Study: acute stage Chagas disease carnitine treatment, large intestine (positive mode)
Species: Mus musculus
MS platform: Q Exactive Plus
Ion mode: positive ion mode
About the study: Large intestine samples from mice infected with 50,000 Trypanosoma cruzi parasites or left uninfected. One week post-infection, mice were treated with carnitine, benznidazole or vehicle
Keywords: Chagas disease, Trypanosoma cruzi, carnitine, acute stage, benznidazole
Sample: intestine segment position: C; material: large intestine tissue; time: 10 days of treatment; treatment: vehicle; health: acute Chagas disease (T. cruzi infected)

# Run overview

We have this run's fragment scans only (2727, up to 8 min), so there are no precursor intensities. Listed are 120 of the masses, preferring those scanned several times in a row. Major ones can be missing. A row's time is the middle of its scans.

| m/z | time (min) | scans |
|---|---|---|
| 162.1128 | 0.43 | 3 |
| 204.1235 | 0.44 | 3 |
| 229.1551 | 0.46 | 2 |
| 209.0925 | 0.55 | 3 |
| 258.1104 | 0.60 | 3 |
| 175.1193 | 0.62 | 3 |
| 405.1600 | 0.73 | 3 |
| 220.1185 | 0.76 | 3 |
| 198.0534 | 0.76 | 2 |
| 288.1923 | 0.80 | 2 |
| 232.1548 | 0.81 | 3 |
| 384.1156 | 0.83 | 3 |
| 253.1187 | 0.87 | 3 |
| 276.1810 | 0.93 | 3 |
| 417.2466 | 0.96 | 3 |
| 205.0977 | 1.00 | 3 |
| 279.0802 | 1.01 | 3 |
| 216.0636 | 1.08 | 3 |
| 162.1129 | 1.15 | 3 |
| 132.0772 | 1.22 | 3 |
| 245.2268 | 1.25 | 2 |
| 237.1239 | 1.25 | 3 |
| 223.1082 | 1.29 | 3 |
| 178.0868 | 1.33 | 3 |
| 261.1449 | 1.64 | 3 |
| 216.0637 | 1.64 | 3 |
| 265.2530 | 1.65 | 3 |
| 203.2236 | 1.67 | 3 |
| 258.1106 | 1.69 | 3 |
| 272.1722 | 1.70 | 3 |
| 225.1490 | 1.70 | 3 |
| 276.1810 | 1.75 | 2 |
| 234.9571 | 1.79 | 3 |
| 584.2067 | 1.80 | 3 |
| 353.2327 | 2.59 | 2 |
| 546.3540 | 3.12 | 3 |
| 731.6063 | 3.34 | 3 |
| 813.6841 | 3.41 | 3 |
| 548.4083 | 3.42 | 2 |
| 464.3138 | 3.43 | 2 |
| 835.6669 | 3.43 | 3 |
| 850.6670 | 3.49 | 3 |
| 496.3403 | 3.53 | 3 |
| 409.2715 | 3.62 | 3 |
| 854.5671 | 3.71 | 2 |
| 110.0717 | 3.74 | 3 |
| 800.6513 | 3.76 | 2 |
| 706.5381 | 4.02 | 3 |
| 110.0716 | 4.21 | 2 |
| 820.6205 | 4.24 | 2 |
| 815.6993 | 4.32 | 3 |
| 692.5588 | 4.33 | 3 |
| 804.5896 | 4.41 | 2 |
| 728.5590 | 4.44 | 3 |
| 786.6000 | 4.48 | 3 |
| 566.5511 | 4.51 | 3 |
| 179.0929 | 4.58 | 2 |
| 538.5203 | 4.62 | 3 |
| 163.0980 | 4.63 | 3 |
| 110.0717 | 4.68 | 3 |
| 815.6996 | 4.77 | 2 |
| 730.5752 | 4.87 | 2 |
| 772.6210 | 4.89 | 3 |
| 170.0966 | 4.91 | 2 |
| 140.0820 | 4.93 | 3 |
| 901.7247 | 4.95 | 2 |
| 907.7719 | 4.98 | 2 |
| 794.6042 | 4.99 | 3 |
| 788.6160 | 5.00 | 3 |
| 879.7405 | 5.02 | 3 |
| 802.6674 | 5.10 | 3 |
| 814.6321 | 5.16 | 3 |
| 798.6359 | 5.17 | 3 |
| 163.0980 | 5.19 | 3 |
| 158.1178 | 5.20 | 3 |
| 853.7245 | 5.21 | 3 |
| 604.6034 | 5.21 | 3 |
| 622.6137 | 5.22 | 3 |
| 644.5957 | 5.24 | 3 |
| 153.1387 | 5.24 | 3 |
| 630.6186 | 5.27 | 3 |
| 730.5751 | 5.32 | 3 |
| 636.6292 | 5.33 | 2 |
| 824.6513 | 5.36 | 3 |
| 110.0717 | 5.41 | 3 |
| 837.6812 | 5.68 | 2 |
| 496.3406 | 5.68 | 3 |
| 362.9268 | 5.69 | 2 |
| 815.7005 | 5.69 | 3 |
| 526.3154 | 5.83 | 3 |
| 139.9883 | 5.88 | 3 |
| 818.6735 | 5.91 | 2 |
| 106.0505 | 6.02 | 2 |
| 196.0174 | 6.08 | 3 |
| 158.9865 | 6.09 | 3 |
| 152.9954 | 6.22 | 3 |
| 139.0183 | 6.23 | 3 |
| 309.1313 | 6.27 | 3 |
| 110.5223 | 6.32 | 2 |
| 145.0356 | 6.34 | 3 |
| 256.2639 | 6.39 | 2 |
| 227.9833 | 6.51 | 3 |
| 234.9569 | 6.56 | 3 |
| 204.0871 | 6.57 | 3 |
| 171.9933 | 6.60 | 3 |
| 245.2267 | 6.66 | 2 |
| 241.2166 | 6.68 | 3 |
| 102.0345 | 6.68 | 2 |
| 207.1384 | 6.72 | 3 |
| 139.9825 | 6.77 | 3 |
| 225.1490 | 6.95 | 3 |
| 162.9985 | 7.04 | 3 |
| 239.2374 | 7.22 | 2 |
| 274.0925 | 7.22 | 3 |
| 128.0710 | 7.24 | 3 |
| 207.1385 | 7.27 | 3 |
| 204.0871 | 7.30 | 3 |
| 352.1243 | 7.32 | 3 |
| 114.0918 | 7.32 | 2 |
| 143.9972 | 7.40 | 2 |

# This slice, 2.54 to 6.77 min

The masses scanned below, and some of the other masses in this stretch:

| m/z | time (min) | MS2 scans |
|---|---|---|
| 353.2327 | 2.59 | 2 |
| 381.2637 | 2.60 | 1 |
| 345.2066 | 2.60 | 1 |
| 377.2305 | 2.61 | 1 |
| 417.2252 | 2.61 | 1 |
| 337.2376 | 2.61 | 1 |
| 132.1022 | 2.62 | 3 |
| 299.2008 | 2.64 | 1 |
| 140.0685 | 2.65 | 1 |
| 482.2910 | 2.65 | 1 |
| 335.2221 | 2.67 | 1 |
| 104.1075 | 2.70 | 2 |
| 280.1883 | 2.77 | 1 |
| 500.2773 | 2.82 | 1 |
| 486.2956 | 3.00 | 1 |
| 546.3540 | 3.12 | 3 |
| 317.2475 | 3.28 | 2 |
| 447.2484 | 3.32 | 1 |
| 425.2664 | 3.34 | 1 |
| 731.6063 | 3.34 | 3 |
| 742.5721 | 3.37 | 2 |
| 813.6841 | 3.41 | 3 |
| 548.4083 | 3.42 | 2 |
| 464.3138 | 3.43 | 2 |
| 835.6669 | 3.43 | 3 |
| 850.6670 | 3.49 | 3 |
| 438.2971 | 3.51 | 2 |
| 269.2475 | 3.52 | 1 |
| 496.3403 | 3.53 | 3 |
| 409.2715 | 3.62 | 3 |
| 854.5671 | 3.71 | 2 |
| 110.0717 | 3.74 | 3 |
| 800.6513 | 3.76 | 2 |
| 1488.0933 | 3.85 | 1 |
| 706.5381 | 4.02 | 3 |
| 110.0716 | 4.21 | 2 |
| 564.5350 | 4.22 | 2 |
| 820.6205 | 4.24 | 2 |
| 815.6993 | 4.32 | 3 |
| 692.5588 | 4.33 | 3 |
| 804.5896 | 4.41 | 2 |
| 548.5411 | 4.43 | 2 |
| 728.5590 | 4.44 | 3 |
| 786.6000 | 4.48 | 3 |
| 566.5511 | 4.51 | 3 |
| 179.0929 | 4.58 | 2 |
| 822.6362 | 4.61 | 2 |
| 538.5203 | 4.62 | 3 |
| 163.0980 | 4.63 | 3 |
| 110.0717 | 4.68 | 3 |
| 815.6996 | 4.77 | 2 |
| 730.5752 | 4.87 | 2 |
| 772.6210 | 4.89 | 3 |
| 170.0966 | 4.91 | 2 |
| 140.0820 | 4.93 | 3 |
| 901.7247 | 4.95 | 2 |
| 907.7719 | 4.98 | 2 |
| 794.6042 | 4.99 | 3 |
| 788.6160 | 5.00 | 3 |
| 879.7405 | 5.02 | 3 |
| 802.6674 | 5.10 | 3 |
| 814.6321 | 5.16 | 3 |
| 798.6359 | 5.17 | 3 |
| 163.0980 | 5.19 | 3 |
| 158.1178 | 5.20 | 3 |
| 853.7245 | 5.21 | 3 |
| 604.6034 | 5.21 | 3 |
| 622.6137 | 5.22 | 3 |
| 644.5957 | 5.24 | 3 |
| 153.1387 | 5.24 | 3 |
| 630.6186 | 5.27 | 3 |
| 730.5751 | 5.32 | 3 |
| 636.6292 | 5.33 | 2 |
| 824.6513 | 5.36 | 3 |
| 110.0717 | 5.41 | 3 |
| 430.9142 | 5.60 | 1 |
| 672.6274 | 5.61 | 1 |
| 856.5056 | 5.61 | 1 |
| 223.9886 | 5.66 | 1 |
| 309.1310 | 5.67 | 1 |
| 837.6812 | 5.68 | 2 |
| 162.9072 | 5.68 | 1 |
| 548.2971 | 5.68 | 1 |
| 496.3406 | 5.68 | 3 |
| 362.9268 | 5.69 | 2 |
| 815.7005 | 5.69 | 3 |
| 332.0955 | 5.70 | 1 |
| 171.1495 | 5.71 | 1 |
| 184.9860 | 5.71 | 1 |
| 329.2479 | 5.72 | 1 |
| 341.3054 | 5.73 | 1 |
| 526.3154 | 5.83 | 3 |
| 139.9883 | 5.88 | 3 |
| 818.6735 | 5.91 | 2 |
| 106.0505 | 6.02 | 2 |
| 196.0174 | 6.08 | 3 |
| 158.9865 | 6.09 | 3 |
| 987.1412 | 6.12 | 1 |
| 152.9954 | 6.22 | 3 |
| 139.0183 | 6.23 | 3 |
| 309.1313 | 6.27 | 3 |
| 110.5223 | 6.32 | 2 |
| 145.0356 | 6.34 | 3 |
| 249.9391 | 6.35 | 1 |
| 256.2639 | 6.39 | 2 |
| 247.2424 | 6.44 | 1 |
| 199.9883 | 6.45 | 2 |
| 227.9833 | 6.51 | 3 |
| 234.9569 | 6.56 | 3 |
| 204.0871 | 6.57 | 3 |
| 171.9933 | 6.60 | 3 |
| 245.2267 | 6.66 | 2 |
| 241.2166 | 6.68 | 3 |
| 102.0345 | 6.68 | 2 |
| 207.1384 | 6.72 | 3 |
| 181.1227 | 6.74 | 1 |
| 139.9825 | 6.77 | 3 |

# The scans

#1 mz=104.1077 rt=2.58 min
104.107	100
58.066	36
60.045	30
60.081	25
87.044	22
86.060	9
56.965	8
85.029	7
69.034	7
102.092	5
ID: Best ion formula, uncertain: C5H14NO+.
Fragment ions: m/z 58.066 C3H8N+ (loss of C2H6O); m/z 60.045 C2H6NO+ (loss of C3H8); m/z 60.081 C3H10N+ (loss of C2H4O); m/z 104.107 C5H14NO+ precursor

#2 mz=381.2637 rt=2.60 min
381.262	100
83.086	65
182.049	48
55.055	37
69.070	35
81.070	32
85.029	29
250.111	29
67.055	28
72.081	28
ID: By mass alone: 85.029 C4H5O2+, 83.086 C6H11+, 81.070 C6H9+, 72.081 C4H10N+, 69.070 C5H9+, 67.055 C5H7+, 55.055 C4H7+.

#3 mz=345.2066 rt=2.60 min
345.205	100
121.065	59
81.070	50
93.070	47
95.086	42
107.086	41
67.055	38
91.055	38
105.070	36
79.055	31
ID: By mass alone: 107.086 C8H11+, 105.070 C8H9+, 95.086 C7H11+, 93.070 C7H9+, 91.055 C7H7+, 81.070 C6H9+, 79.055 C6H7+, 67.055 C5H7+. Often a marker: 91.055 (benzyl or tropylium); isomers are possible.

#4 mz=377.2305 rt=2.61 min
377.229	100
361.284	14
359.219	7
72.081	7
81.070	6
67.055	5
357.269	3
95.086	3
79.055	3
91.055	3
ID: Losses from the precursor: H2O to 359.219. By mass alone: 95.086 C7H11+, 91.055 C7H7+, 81.070 C6H9+, 79.055 C6H7+, 72.081 C4H10N+, 67.055 C5H7+. Often a marker: 91.055 (benzyl or tropylium); isomers are possible.

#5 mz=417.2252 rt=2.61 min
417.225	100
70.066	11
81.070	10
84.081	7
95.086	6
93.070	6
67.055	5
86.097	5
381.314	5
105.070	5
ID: By mass alone: 105.070 C8H9+, 95.086 C7H11+, 93.070 C7H9+, 86.097 C5H12N+, 84.081 C5H10N+, 81.070 C6H9+, 70.066 C4H8N+, 67.055 C5H7+. Often a marker: 86.097 (leucine or isoleucine immonium), 84.081 (lysine or pipecolate immonium), 70.066 (proline immonium); isomers are possible.

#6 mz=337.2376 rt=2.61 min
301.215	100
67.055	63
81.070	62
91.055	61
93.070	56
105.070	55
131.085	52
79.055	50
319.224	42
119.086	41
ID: Ion formula C20H33O4+; adduct and structure open.
Fragment ions: m/z 67.055 C5H7+; m/z 79.055 C6H7+; m/z 81.070 C6H9+; m/z 91.055 C7H7+; m/z 93.070 C7H9+; m/z 105.070 C8H9+; m/z 119.086 C9H11+; m/z 131.085 C10H11+

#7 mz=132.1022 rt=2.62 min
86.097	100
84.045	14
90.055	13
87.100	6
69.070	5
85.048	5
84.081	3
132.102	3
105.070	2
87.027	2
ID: Tentatively Leucine, CC(C)CC(N)C(=O)O or a related isomer (C6H13NO2, [M+H]+). Class: Carboxylic acids and derivatives.
Fragment ions: m/z 69.070 C5H9+ (loss of CH5NO2); m/z 84.045 C4H6NO+; m/z 86.097 C5H12N+ (loss of CH2O2); m/z 90.055 C3H8NO2+ (loss of C3H6); m/z 132.102 C6H14NO2+ precursor

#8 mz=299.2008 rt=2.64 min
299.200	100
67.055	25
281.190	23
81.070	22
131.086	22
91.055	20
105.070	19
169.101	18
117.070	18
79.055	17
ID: Ion formula C20H27O2+; adduct and structure open.
Fragment ions: m/z 67.055 C5H7+; m/z 79.055 C6H7+; m/z 81.070 C6H9+; m/z 91.055 C7H7+; m/z 105.070 C8H9+ (loss of C12H18O2); m/z 117.070 C9H9+ (loss of C11H18O2); m/z 131.086 C10H11+ (loss of C10H16O2); m/z 169.101 C13H13+ (loss of C7H14O2); m/z 281.190 C20H25O+ (loss of H2O); m/z 299.200 C20H27O2+ precursor

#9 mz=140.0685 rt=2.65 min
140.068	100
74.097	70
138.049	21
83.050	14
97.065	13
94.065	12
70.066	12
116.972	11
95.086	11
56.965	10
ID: Best ion formula, uncertain: C5H11NNaO2+. This spectrum alone may not be enough to confirm it.

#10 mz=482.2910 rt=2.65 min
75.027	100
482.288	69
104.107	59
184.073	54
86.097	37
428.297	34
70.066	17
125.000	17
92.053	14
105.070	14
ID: By mass alone: 105.070 C8H9+, 104.107 C5H14NO+, 86.097 C5H12N+, 70.066 C4H8N+. Often a marker: 104.107 (choline), 70.066 (proline immonium); isomers are possible.

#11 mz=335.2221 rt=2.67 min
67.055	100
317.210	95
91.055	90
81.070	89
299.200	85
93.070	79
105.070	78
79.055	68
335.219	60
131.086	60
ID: By mass alone: 131.086 C10H11+, 105.070 C8H9+, 93.070 C7H9+, 91.055 C7H7+, 81.070 C6H9+, 79.055 C6H7+, 67.055 C5H7+. Often a marker: 91.055 (benzyl or tropylium); isomers are possible.

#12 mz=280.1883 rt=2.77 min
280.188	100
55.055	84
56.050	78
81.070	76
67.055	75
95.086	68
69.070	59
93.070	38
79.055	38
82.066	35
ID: Ion formula C14H27NNaO3+; adduct and structure open. Another ion of the same compound would help confirm this.
Fragment ions: m/z 55.055 C4H7+; m/z 56.050 C3H6N+; m/z 67.055 C5H7+; m/z 69.070 C5H9+; m/z 79.055 C6H7+; m/z 81.070 C6H9+ (loss of C8H18NNaO3); m/z 82.066 C5H8N+ (loss of C9H19NaO3); m/z 93.070 C7H9+; m/z 95.086 C7H11+ (loss of C7H16NNaO3); m/z 280.188 C14H27NNaO3+ precursor

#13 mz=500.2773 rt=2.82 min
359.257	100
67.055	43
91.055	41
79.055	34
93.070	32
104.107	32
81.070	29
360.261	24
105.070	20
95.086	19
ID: Ion formula C25H43NO7P+; adduct and structure open. Class: Glycerophospholipids.
Fragment ions: m/z 67.055 C5H7+; m/z 79.055 C6H7+; m/z 81.070 C6H9+; m/z 91.055 C7H7+; m/z 93.070 C7H9+; m/z 95.086 C7H11+; m/z 104.107 C5H14NO+; m/z 105.070 C8H9+; m/z 359.257 C23H35O3+ (loss of C2H8NO4P)

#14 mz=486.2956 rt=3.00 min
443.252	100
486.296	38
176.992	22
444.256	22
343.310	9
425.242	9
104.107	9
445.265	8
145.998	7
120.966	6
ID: Ion formula C23H46NNaO6P+; adduct and structure open.
Fragment ions: m/z 104.107 C5H14NO+; m/z 145.998 C2H6NNaO3P+; m/z 176.992 C3H7NaO5P+; m/z 425.242 C21H39NaO5P+ (loss of C2H7NO); m/z 443.252 C21H41NaO6P+ (loss of C2H5N); m/z 486.296 C23H46NNaO6P+ precursor

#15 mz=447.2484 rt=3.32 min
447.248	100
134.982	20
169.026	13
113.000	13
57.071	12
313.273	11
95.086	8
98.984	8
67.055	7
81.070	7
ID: Ion C20H41NaO7P+, likely [M+Na]+ of C20H41O7P; structure open. Class: Glycerophospholipids.
Fragment ions: m/z 57.071 C4H9+; m/z 67.055 C5H7+; m/z 81.070 C6H9+; m/z 95.086 C7H11+; m/z 134.982 CH5NaO4P+; m/z 313.273 C19H37O3+ (loss of CH4NaO4P); m/z 447.248 C20H41NaO7P+ precursor
Chance of each structure for C20H41O7P [M+Na]+: CCCCCCCCCCCCCCCC(=O)OCC(O)COP(=O)(O)OC (0.51); CCCCCCCCCCCCCCCC(=O)OC(CO)COP(=O)(O)OC (in silico) (0.05); other (0.44)

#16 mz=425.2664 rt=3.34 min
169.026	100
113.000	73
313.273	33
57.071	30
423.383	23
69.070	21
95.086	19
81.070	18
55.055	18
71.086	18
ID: Comes out with scan 15, and the two masses fit one molecule, C20H41O7P, as [M+Na]+ there and [M+H]+ here. Tentatively CCCCCCCCCCCCCCCC(=O)OCC(O)COP(=O)(O)OC or a related isomer (C20H41O7P, [M+H]+). Class: Glycerophospholipids.
Fragment ions: m/z 55.055 C4H7+; m/z 57.071 C4H9+; m/z 69.070 C5H9+; m/z 71.086 C5H11+; m/z 81.070 C6H9+; m/z 95.086 C7H11+; m/z 113.000 CH6O4P+; m/z 169.026 C4H10O5P+

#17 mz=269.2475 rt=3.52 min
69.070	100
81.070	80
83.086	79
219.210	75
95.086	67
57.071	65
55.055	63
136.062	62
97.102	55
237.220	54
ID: Ion formula C17H33O2+; adduct and structure open. Class: Fatty Acyls.
Fragment ions: m/z 55.055 C4H7+; m/z 57.071 C4H9+; m/z 69.070 C5H9+; m/z 81.070 C6H9+ (loss of C11H24O2); m/z 83.086 C6H11+ (loss of C11H22O2); m/z 95.086 C7H11+ (loss of C10H22O2); m/z 97.102 C7H13+ (loss of C10H20O2); m/z 219.210 C16H27+
Chance of each structure for C17H34O3 [M+H-H2O]+: methyl 7-hydroxyhexadecanoate, CCCCCCCCCC(O)CCCCCC(=O)OC (0.07); methyl 10-hydroxyhexadecanoate, CCCCCCC(O)CCCCCCCCC(=O)OC (0.07); methyl 8-hydroxyhexadecanoate, CCCCCCCCC(O)CCCCCCC(=O)OC (0.06); methyl 6-hydroxyhexadecanoate, CCCCCCCCCCC(O)CCCCC(=O)OC (0.05); methyl 9-hydroxyhexadecanoate, CCCCCCCC(O)CCCCCCCC(=O)OC (0.03); other (0.72)

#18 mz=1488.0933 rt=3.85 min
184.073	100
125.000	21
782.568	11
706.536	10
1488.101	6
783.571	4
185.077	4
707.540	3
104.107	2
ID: Best ion formula, uncertain: C82H157N2O16P2+.
Fragment ions: m/z 125.000 C2H6O4P+; m/z 184.073 C5H15NO4P+; m/z 1488.101 C82H157N2O16P2+ precursor

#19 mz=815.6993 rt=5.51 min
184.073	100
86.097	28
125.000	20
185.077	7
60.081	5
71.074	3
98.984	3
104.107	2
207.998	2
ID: Lipid: SM 42:1;O2 (C47H95N2O6P, [M+H]+).
Fragment ions: m/z 60.081 C3H10N+; m/z 86.097 C5H12N+; m/z 125.000 C2H6O4P+; m/z 184.073 C5H15NO4P+

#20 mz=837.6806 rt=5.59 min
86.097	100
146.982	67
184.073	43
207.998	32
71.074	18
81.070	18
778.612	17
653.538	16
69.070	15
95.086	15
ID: Comes out with scan 19, and together they fit one molecule, C47H95N2O6P, as [M+H]+ there and [M+Na]+ here. Probably SM 42:1;O2, C47H95N2O6P, as [M+Na]+. Another ion of the same compound would help confirm this.
Fragment ions: m/z 69.070 C5H9+; m/z 81.070 C6H9+; m/z 86.097 C5H12N+; m/z 95.086 C7H11+; m/z 146.982 C2H5NaO4P+; m/z 207.998 C3H8NNaO6P+; m/z 778.612 C44H86NNaO6P+ (loss of C3H9N)

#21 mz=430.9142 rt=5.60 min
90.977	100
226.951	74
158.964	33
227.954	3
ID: Reads as salt cluster ion.

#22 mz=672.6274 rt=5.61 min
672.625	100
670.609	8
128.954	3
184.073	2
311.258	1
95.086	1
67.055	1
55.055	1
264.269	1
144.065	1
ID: Best ion formula, uncertain: C42H83NNaO3+. A better scan would help confirm this.

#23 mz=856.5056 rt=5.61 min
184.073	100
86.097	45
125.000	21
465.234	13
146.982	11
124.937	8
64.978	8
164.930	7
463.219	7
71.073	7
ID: By mass alone: 86.097 C5H12N+.

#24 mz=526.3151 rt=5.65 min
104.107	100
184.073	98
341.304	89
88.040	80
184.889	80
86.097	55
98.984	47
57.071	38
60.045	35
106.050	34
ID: A weak lead: LPS 18:0, C24H48NO9P, [M+H]+.
Fragment ions: m/z 57.071 C4H9+; m/z 60.045 C2H6NO+; m/z 86.097 C5H12N+; m/z 88.040 C3H6NO2+; m/z 98.984 H4O4P+; m/z 104.107 C5H14NO+; m/z 106.050 C3H8NO3+; m/z 184.073 C5H15NO4P+

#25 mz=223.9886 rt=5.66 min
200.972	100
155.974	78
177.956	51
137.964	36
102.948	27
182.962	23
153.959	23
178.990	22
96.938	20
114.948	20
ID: Reads as inorganic or metal-containing ion.

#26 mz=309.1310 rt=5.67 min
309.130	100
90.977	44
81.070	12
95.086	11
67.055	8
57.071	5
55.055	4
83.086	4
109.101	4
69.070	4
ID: Best ion formula, uncertain: C11H21N2O8+. This spectrum alone may not be enough to confirm it.

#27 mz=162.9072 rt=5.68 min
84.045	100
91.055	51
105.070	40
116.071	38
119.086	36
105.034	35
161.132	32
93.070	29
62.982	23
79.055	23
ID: Not annotated.

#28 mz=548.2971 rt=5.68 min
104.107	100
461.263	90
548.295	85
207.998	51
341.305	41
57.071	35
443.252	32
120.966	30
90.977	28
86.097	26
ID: Probably LPS 18:0, C24H48NO9P, as [M+Na]+.
Fragment ions: m/z 57.071 C4H9+; m/z 86.097 C5H12N+; m/z 104.107 C5H14NO+; m/z 207.998 C3H8NNaO6P+; m/z 341.305 C21H41O3+; m/z 548.295 C24H48NNaO9P+ precursor

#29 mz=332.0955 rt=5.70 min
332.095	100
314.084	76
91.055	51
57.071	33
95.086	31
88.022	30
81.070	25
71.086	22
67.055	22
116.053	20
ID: Ion C11H19NNaO9+, likely [M+Na]+ of C11H19NO9; structure open. Class: Organooxygen compounds.
Fragment ions: m/z 57.071 C4H9+; m/z 67.055 C5H7+; m/z 71.086 C5H11+; m/z 81.070 C6H9+; m/z 91.055 C7H7+; m/z 95.086 C7H11+; m/z 314.084 C11H17NNaO8+ (loss of H2O); m/z 332.095 C11H19NNaO9+ precursor
Chance of each structure for C11H19NO9 [M+Na]+: N-acetylneuraminate, CC(=O)NC1C(O)CC(O)(C(=O)O)OC1C(O)C(O)CO (0.24); Aceneuramic acid, CC(=O)NC(C(O)CC(=O)C(=O)O)C(O)C(O)C(O)CO (0.12); CC(=O)NC1C(O)CC(O)(C(=O)O)OC(C(O)CO)C1O (0.06); CC(=O)NC(O)(CC(=O)C(=O)O)CC(O)C(O)C(O)CO (0.06); other (0.52)

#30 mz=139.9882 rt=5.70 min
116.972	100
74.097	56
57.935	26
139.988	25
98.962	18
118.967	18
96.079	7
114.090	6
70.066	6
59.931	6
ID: Reads as inorganic or metal-containing ion.

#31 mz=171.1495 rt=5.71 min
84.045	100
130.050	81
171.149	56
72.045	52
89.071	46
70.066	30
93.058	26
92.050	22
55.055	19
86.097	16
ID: Best ion formula, uncertain: C9H19N2O+.
Fragment ions: m/z 55.055 C4H7+ (loss of C5H12N2O); m/z 70.066 C4H8N+ (loss of C5H11NO); m/z 72.045 C3H6NO+ (loss of C6H13N); m/z 84.045 C4H6NO+ (loss of C5H13N); m/z 86.097 C5H12N+ (loss of C4H7NO); m/z 89.071 C3H9N2O+ (loss of C6H10); m/z 92.050 C6H6N+; m/z 93.058 C6H7N+•; m/z 171.149 C9H19N2O+ precursor

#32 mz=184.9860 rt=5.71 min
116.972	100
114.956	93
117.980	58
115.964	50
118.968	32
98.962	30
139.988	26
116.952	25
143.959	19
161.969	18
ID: Reads as inorganic or metal-containing ion.

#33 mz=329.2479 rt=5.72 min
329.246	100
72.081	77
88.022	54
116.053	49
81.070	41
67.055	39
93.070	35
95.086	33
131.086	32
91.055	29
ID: Ion formula C22H33O2+; adduct and structure open.
Fragment ions: m/z 67.055 C5H7+; m/z 81.070 C6H9+; m/z 91.055 C7H7+; m/z 93.070 C7H9+; m/z 95.086 C7H11+; m/z 131.086 C10H11+ (loss of C12H22O2); m/z 329.246 C22H33O2+ precursor

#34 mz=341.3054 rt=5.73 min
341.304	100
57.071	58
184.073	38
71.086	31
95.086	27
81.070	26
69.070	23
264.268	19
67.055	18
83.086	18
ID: By mass alone: 95.086 C7H11+, 83.086 C6H11+, 81.070 C6H9+, 71.086 C5H11+, 69.070 C5H9+, 67.055 C5H7+, 57.071 C4H9+.

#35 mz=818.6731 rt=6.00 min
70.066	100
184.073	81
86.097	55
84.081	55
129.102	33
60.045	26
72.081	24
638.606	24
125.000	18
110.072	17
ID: By mass alone: 110.072 C5H8N3+, 86.097 C5H12N+, 84.081 C5H10N+, 72.081 C4H10N+, 70.066 C4H8N+, 60.045 C2H6NO+. Often a marker: 110.072 (histidine immonium), 84.081 (lysine or pipecolate immonium), 70.066 (proline immonium); isomers are possible.

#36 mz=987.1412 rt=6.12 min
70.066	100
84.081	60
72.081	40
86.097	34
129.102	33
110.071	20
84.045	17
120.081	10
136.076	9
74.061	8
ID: By mass alone: 136.076 C8H10NO+, 120.081 C8H10N+, 110.071 C5H8N3+, 86.097 C5H12N+, 84.081 C5H10N+, 84.045 C4H6NO+, 74.061 C3H8NO+, 72.081 C4H10N+, 70.066 C4H8N+. Often a marker: 110.071 (histidine immonium), 86.097 (leucine or isoleucine immonium), 84.081 (lysine or pipecolate immonium); isomers are possible.

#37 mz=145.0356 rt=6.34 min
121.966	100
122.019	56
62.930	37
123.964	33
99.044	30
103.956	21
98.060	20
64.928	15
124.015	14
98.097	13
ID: Reads as inorganic or metal-containing ion. A better scan would help confirm this.

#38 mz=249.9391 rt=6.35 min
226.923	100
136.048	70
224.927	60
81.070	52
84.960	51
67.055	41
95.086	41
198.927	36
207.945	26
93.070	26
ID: Reads as inorganic or metal-containing ion. A better scan would help confirm this.

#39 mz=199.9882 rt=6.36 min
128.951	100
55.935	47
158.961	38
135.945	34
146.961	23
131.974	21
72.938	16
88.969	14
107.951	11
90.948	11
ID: Reads as inorganic or metal-containing ion.

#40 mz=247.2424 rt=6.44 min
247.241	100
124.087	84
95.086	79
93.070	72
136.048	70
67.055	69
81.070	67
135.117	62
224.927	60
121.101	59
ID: By mass alone: 135.117 C10H15+, 121.101 C9H13+, 95.086 C7H11+, 93.070 C7H9+, 81.070 C6H9+, 67.055 C5H7+.

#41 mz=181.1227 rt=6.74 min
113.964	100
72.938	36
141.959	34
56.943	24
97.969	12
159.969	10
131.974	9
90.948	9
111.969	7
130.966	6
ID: Best ion formula, uncertain: C11H17O2+. This spectrum alone may not be enough to confirm it. Much of the strong signal is not assigned to this ion.

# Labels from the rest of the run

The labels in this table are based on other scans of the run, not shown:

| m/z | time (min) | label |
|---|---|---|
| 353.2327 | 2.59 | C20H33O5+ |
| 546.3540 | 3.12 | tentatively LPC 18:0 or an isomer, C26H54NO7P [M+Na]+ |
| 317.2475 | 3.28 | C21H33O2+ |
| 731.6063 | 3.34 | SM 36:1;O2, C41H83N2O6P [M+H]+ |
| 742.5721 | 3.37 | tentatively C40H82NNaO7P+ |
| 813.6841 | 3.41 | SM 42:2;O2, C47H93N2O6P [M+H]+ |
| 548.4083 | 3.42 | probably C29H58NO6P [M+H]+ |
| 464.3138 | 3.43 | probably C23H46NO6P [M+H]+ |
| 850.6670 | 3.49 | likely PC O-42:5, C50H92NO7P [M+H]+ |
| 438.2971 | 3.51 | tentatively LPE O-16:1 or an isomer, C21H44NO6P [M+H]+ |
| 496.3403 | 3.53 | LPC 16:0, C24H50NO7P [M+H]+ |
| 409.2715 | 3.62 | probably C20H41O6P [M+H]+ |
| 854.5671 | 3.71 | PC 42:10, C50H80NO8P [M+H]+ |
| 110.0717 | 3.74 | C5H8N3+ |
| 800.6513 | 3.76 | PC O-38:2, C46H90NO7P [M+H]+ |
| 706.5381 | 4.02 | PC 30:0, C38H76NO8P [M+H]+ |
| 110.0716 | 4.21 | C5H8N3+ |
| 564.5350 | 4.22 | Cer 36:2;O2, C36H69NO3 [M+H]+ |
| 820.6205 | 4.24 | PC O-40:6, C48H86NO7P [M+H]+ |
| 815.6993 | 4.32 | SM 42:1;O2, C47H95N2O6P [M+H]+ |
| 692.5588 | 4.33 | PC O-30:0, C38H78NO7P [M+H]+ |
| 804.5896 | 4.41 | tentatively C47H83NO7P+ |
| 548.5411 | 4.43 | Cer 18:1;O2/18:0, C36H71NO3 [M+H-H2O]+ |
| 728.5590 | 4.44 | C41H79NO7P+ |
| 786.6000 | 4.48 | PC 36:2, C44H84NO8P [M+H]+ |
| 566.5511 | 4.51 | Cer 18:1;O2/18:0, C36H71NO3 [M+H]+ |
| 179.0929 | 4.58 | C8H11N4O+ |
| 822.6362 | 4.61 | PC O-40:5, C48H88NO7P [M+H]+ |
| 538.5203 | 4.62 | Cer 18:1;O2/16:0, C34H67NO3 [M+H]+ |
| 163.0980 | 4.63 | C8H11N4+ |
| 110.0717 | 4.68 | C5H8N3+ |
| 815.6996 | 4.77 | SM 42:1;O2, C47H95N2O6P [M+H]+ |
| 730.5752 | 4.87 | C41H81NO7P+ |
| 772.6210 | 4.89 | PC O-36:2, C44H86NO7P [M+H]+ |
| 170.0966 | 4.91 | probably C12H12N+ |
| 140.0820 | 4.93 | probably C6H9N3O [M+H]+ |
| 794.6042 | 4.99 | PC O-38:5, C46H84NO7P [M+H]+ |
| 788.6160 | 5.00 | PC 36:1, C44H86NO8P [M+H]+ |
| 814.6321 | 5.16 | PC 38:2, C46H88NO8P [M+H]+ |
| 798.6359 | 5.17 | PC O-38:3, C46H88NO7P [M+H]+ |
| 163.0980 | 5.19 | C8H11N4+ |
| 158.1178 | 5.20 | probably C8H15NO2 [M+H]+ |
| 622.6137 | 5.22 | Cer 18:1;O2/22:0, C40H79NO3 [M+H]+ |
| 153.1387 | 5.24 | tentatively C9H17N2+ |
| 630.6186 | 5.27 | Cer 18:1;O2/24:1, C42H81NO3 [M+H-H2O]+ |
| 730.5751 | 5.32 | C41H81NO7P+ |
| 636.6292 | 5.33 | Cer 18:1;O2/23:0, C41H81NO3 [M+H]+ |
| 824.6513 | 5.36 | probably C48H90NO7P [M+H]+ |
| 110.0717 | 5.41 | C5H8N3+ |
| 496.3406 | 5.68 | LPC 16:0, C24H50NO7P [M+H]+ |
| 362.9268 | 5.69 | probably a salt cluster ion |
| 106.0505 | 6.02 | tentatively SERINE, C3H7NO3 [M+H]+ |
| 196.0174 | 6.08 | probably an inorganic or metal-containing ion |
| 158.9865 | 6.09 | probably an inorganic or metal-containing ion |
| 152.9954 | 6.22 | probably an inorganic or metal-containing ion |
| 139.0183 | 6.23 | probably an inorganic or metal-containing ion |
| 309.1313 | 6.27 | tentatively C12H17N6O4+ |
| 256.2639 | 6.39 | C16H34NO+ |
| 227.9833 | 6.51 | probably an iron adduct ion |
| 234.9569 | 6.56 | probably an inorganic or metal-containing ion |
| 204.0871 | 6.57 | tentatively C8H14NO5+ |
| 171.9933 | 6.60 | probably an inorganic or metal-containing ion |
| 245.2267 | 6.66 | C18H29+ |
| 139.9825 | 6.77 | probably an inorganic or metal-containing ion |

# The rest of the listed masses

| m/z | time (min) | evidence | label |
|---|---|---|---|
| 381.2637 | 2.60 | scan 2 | unlabelled |
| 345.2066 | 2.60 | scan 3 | unlabelled |
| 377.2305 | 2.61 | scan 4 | unlabelled |
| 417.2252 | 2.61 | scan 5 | unlabelled |
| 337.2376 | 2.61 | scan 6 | C20H33O4+ |
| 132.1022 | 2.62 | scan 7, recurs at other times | tentatively Leucine or an isomer, C6H13NO2 [M+H]+ (perhaps background, or a peak's tail) |
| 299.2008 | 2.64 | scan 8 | C20H27O2+ |
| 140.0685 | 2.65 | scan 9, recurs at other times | tentatively C5H11NNaO2+ (perhaps background, or a peak's tail) |
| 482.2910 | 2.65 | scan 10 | unlabelled |
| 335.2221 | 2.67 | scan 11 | unlabelled |
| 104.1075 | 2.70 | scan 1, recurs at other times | tentatively C5H14NO+ (perhaps background, or a peak's tail) |
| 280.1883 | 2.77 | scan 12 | probably C14H27NNaO3+ |
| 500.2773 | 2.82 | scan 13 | C25H43NO7P+ |
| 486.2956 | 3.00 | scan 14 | C23H46NNaO6P+ |
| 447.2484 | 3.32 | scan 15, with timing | probably [M+Na]+ of the molecule that gives 425.2664 (tentatively CCCCCCCCCCCCCCCC(=O)OCC(O)COP(=O)(O)OC or an isomer) |
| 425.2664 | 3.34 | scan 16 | tentatively CCCCCCCCCCCCCCCC(=O)OCC(O)COP(=O)(O)OC or an isomer, C20H41O7P [M+H]+ |
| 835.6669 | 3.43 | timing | probably [M+Na]+ of the molecule that gives 813.6841 (SM 42:2;O2) |
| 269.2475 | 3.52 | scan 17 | C17H33O2+ |
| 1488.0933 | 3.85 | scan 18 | tentatively C82H157N2O16P2+ |
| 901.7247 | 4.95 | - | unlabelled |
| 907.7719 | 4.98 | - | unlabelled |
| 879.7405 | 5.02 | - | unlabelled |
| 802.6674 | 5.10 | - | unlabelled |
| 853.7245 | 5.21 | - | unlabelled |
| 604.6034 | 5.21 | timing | probably [M+H-H2O]+ of the molecule that gives 622.6137 (Cer 18:1;O2/22:0) |
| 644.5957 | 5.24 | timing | probably [M+Na]+ of the molecule that gives 622.6137 (Cer 18:1;O2/22:0) |
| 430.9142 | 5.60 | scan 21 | probably a salt cluster ion |
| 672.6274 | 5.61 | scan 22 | tentatively C42H83NNaO3+ |
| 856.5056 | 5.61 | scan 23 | unlabelled |
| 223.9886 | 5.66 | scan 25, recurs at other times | probably an inorganic or metal-containing ion (perhaps background, or a peak's tail) |
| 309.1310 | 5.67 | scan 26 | tentatively C11H21N2O8+ |
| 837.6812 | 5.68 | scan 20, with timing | probably [M+Na]+ of the molecule that gives 815.7005 (SM 42:1;O2) |
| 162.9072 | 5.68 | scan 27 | unlabelled |
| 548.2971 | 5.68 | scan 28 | likely LPS 18:0, C24H48NO9P [M+Na]+ |
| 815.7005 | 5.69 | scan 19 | SM 42:1;O2, C47H95N2O6P [M+H]+ |
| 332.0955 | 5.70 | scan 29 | probably C11H19NO9 [M+Na]+ |
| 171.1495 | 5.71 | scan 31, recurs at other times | tentatively C9H19N2O+ (perhaps background, or a peak's tail) |
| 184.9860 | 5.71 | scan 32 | probably an inorganic or metal-containing ion |
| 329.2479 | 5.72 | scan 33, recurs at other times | C22H33O2+ (perhaps background, or a peak's tail) |
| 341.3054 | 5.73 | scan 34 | unlabelled |
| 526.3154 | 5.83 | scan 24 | tentatively LPS 18:0, C24H48NO9P [M+H]+ |
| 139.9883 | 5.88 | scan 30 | probably an inorganic or metal-containing ion |
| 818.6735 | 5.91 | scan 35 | unlabelled |
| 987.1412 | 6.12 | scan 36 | unlabelled |
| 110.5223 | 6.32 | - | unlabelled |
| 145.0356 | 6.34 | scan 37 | probably an inorganic or metal-containing ion |
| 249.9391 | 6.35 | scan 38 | probably an inorganic or metal-containing ion |
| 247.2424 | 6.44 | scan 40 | unlabelled |
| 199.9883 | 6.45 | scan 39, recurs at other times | probably an inorganic or metal-containing ion (perhaps background, or a peak's tail) |
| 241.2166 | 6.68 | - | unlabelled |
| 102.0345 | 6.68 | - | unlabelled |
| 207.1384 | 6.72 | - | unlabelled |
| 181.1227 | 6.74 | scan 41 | tentatively C11H17O2+ (the spectrum may be mixed) |

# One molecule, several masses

- At 3.34 min, 2 masses probably come from one molecule, tentatively CCCCCCCCCCCCCCCC(=O)OCC(O)COP(=O)(O)OC or an isomer (C20H41O7P): 425.2664 [M+H]+ and 447.2484 [M+Na]+.
- At 3.41 min, 2 masses probably come from one molecule, SM 42:2;O2 (C47H93N2O6P): 813.6841 [M+H]+ and 835.6669 [M+Na]+.
- At 5.22 min, 3 masses probably come from one molecule, Cer 18:1;O2/22:0 (C40H79NO3): 622.6137 [M+H]+, 644.5957 [M+Na]+ and 604.6034 [M+H-H2O]+.
- At 5.69 min, 2 masses probably come from one molecule, SM 42:1;O2 (C47H95N2O6P): 815.7005 [M+H]+ and 837.6812 [M+Na]+.